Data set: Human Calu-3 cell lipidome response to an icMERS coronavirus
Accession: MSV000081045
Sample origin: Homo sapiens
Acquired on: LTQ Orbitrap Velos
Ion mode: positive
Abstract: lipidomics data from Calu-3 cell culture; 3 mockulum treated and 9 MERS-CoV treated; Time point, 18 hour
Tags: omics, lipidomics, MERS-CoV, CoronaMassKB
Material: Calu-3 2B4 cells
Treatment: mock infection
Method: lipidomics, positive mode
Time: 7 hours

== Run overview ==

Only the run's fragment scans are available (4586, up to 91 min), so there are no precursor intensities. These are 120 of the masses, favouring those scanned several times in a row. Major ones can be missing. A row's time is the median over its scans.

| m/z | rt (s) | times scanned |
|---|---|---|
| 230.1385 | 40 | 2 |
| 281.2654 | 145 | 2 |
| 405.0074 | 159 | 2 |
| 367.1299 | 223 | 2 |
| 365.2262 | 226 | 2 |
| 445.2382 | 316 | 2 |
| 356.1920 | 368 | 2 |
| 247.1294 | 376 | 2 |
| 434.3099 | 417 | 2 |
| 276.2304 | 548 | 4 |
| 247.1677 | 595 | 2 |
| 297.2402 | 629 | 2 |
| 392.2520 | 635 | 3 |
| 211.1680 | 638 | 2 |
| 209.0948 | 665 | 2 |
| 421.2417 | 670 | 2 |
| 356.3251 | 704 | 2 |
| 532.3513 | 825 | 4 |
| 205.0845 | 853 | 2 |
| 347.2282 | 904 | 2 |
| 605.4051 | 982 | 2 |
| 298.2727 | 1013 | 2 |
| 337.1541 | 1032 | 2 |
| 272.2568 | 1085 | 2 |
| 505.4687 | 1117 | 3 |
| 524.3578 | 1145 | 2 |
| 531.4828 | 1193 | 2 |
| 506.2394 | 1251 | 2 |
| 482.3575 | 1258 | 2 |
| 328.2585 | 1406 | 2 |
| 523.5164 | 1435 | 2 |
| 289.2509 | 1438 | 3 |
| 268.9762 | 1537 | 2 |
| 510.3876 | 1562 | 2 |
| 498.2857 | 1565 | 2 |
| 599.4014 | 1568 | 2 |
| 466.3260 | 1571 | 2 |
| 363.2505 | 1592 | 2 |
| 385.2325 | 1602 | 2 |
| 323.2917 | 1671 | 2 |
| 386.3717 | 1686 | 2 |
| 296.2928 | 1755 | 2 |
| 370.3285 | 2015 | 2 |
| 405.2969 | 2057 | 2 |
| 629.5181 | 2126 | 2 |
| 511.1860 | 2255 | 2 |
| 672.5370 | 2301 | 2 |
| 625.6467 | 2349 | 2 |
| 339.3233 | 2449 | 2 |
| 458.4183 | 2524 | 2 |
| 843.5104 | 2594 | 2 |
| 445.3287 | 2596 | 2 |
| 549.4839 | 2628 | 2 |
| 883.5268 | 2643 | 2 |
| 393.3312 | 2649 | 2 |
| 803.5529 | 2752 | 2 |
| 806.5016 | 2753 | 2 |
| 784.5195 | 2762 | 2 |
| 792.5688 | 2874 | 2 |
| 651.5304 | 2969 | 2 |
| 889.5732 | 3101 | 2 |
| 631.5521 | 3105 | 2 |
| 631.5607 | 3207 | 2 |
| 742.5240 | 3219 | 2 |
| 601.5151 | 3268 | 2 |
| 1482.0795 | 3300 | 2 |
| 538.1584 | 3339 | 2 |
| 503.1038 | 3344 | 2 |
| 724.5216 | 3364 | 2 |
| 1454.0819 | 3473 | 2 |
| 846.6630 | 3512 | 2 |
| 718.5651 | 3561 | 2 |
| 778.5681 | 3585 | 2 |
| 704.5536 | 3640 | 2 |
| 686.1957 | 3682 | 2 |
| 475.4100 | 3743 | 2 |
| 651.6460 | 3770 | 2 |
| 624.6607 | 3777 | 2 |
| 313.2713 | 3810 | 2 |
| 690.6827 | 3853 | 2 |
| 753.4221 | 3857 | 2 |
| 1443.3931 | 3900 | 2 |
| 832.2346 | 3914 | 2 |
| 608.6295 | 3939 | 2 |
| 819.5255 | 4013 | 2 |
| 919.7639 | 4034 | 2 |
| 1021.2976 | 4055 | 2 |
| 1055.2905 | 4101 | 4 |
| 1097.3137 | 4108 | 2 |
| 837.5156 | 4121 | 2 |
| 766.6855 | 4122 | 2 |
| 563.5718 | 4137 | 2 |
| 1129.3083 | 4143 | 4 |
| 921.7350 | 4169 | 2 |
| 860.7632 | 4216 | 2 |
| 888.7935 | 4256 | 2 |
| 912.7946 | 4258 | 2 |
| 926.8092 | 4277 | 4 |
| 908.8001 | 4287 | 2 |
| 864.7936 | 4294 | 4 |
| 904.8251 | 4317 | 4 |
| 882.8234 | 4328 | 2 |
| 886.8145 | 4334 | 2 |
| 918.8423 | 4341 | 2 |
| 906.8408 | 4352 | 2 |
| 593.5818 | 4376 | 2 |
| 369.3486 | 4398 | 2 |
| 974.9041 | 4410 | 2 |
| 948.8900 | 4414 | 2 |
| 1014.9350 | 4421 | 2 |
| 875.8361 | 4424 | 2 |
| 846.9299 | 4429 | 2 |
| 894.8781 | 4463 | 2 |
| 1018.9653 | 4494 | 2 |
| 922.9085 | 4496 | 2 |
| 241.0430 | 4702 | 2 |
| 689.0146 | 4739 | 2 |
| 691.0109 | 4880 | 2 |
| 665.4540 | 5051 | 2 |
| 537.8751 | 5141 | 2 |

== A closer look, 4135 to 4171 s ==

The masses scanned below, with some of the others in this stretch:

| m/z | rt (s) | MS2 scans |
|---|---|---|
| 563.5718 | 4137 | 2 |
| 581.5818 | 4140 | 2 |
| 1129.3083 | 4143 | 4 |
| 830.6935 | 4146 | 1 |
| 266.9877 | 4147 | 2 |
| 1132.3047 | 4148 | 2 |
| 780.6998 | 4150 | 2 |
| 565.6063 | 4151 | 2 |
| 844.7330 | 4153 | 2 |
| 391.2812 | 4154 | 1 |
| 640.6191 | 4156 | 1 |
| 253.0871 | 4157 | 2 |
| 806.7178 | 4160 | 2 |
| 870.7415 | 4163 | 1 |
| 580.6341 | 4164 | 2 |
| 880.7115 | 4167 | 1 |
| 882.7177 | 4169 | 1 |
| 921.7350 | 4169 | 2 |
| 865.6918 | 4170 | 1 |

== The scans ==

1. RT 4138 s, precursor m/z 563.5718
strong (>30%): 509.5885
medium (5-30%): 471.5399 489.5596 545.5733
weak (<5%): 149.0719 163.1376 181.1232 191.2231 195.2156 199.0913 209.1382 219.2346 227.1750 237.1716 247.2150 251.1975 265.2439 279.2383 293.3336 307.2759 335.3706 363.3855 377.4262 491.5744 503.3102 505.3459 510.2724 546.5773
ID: Likely inorganic or metal-containing ion. This scan alone may not settle the call. Estimated probability 0.78.

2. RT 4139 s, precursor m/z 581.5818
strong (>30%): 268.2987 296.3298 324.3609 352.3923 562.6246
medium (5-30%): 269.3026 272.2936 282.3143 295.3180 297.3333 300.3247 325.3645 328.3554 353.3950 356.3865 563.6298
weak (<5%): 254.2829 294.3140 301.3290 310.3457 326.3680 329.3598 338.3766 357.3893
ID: Tentative composition C38H77O3+. Another ion of the same compound would help confirm this.

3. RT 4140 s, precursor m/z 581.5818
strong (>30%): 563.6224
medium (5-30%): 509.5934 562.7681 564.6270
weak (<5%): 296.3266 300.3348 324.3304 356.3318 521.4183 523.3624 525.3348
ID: Likely inorganic or metal-containing ion. Estimated probability 0.65.

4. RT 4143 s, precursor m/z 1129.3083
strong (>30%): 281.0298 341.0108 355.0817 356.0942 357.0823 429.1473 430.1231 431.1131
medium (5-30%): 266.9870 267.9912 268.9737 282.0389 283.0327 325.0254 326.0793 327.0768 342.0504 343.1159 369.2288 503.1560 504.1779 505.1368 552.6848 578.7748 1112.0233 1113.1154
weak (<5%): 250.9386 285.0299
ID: Likely siloxane background ion. This scan alone may not settle the call. Estimated probability 0.93.

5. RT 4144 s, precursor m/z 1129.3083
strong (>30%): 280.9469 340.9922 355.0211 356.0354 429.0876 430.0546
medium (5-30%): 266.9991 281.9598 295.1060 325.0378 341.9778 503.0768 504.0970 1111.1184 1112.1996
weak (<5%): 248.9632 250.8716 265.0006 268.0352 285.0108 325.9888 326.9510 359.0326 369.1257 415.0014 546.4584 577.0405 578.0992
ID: Likely siloxane background ion. This scan alone may not settle the call. Estimated probability 0.93.

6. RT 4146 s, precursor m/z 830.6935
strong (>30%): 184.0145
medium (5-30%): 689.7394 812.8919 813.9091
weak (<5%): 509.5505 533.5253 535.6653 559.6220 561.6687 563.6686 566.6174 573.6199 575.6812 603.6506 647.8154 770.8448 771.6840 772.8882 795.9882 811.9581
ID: A weak lead: PC O-40:1, C48H96NO7P, [M+H]+. This scan alone may not settle the call. Estimated probability 0.65.
Assigned peaks: 184.0145 C7H7NO3P+

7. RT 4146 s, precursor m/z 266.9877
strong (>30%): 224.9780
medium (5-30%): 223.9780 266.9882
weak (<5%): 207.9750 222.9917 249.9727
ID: Likely inorganic or metal-containing ion. Estimated probability 0.80.

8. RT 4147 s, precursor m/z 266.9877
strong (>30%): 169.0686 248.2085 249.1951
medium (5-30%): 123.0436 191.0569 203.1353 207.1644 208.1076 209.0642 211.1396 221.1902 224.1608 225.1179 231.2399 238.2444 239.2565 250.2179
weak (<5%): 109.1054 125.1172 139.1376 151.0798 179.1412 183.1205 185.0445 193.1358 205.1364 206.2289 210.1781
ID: Likely inorganic or metal-containing ion. This scan alone may not settle the call. Estimated probability 0.78.

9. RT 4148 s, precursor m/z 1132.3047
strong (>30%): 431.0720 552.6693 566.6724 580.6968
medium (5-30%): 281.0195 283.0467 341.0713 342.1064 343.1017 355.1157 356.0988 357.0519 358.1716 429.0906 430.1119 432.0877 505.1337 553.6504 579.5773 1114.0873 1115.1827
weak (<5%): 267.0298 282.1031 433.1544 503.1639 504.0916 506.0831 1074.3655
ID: Likely siloxane background ion. This scan alone may not settle the call. Estimated probability 0.93.

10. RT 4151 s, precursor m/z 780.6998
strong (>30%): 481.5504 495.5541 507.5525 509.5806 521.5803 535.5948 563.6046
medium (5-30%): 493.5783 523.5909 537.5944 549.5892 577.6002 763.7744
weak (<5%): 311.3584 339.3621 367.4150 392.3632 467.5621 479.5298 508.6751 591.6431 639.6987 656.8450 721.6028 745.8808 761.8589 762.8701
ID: Ion formula C48H94NO6+; adduct and structure open. This scan alone may not settle the call.

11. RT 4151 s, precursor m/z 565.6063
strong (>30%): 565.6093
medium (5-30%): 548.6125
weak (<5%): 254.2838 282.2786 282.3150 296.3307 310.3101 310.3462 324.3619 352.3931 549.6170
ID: Ion formula C38H78NO+; adduct and structure open. The selected precursor is its M+1 isotope peak. Estimated probability 0.96.

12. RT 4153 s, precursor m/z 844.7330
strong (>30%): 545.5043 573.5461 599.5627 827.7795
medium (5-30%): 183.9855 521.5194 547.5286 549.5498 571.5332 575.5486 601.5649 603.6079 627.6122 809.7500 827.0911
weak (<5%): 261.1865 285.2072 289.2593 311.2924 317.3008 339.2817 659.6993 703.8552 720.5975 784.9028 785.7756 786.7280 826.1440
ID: Tentative composition C53H98NO6+.

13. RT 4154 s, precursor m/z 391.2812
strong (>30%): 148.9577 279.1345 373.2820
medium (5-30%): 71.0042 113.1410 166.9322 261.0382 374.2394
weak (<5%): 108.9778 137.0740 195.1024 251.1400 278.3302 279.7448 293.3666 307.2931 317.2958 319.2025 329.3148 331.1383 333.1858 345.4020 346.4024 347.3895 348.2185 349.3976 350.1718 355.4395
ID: Tentative composition C24H39O4+. This scan alone may not settle the call. Much of the strong signal is not assigned to this ion.

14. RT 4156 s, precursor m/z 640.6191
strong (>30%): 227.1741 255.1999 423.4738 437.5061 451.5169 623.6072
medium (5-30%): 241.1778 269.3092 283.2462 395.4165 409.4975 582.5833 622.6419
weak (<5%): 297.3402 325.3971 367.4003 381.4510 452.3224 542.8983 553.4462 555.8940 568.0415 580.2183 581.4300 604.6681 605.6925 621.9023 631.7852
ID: Tentative composition C40H82NO4+.

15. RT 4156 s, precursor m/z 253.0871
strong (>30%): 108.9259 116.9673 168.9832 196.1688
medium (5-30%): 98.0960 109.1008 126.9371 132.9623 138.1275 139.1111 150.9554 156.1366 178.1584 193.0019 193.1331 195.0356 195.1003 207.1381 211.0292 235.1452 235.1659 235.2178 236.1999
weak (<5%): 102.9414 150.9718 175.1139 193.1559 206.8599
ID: Fragments with one fitting formula: 139.1111 C9H15O+, 109.1008 C8H13+. Formula: undetermined. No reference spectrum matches.

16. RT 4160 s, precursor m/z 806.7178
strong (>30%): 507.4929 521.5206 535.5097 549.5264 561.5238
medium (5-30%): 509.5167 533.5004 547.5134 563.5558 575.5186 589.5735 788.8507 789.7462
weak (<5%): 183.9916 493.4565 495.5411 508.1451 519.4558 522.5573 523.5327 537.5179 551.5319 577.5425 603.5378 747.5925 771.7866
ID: Ion formula C50H96NO6+; adduct and structure open. This scan alone may not settle the call.

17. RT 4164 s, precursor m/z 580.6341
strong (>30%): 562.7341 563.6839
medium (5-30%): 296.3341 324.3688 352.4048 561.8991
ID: Likely inorganic or metal-containing ion. Estimated probability 0.65.

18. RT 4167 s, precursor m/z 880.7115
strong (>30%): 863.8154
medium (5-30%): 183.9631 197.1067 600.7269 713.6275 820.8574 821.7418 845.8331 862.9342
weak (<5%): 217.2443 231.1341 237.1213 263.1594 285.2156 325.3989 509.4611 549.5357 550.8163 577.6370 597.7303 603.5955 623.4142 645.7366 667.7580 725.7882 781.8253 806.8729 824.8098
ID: Tentative composition C52H99NO7P+. This scan alone may not settle the call. Much of the strong signal is not assigned to this ion.

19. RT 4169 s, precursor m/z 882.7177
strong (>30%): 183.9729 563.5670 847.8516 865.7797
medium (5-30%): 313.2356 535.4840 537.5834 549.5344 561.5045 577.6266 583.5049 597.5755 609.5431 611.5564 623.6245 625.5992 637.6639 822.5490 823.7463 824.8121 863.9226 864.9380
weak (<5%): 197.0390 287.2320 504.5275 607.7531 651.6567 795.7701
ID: Tentative composition C52H99NO7P+. The selected precursor is its M+2 isotope peak.

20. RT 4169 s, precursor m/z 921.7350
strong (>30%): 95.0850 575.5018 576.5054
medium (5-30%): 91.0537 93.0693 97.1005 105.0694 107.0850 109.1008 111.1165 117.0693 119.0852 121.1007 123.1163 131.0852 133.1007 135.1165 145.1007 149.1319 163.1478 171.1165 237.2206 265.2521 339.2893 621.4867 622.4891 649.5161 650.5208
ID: Fragments with one fitting formula: 171.1165 C13H15+, 163.1478 C12H19+, 149.1319 C11H17+, 145.1007 C11H13+, 135.1165 C10H15+, 133.1007 C10H13+, 131.0852 C10H11+, 123.1163 C9H15+, 121.1007 C9H13+, 119.0852 C9H11+, 117.0693 C9H9+, 111.1165 C8H15+, 109.1008 C8H13+, 107.0850 C8H11+, 105.0694 C8H9+, 97.1005 C7H13+, 95.0850 C7H11+, 93.0693 C7H9+, 91.0537 C7H7+. Formula: undetermined. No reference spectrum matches.

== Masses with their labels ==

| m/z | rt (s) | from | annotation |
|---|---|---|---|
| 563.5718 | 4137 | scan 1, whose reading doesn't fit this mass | unlabelled |
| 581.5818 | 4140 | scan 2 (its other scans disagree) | tentatively C38H77O3+ |
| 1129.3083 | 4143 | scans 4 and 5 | probably a siloxane background ion |
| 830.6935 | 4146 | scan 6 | tentatively PC O-40:1, C48H96NO7P [M+H]+ |
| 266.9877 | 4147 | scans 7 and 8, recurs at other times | probably an inorganic or metal-containing ion (perhaps background, or a peak's tail) |
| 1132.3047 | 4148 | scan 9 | probably a siloxane background ion |
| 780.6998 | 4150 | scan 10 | probably C48H94NO6+ |
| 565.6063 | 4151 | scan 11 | perhaps an isotope peak of C38H78NO+ |
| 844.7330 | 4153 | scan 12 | tentatively C53H98NO6+ |
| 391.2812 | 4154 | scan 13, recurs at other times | tentatively C24H39O4+ (the spectrum may be mixed) (perhaps background, or a peak's tail) |
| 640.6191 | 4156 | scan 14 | tentatively C40H82NO4+ |
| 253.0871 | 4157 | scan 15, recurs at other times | unlabelled (perhaps background, or a peak's tail) |
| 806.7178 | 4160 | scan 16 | probably C50H96NO6+ |
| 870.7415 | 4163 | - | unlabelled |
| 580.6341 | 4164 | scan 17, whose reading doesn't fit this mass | unlabelled |
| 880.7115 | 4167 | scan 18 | tentatively C52H99NO7P+ (the spectrum may be mixed) |
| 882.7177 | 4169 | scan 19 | perhaps an isotope peak of C52H99NO7P+ |
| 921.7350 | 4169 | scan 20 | unlabelled |
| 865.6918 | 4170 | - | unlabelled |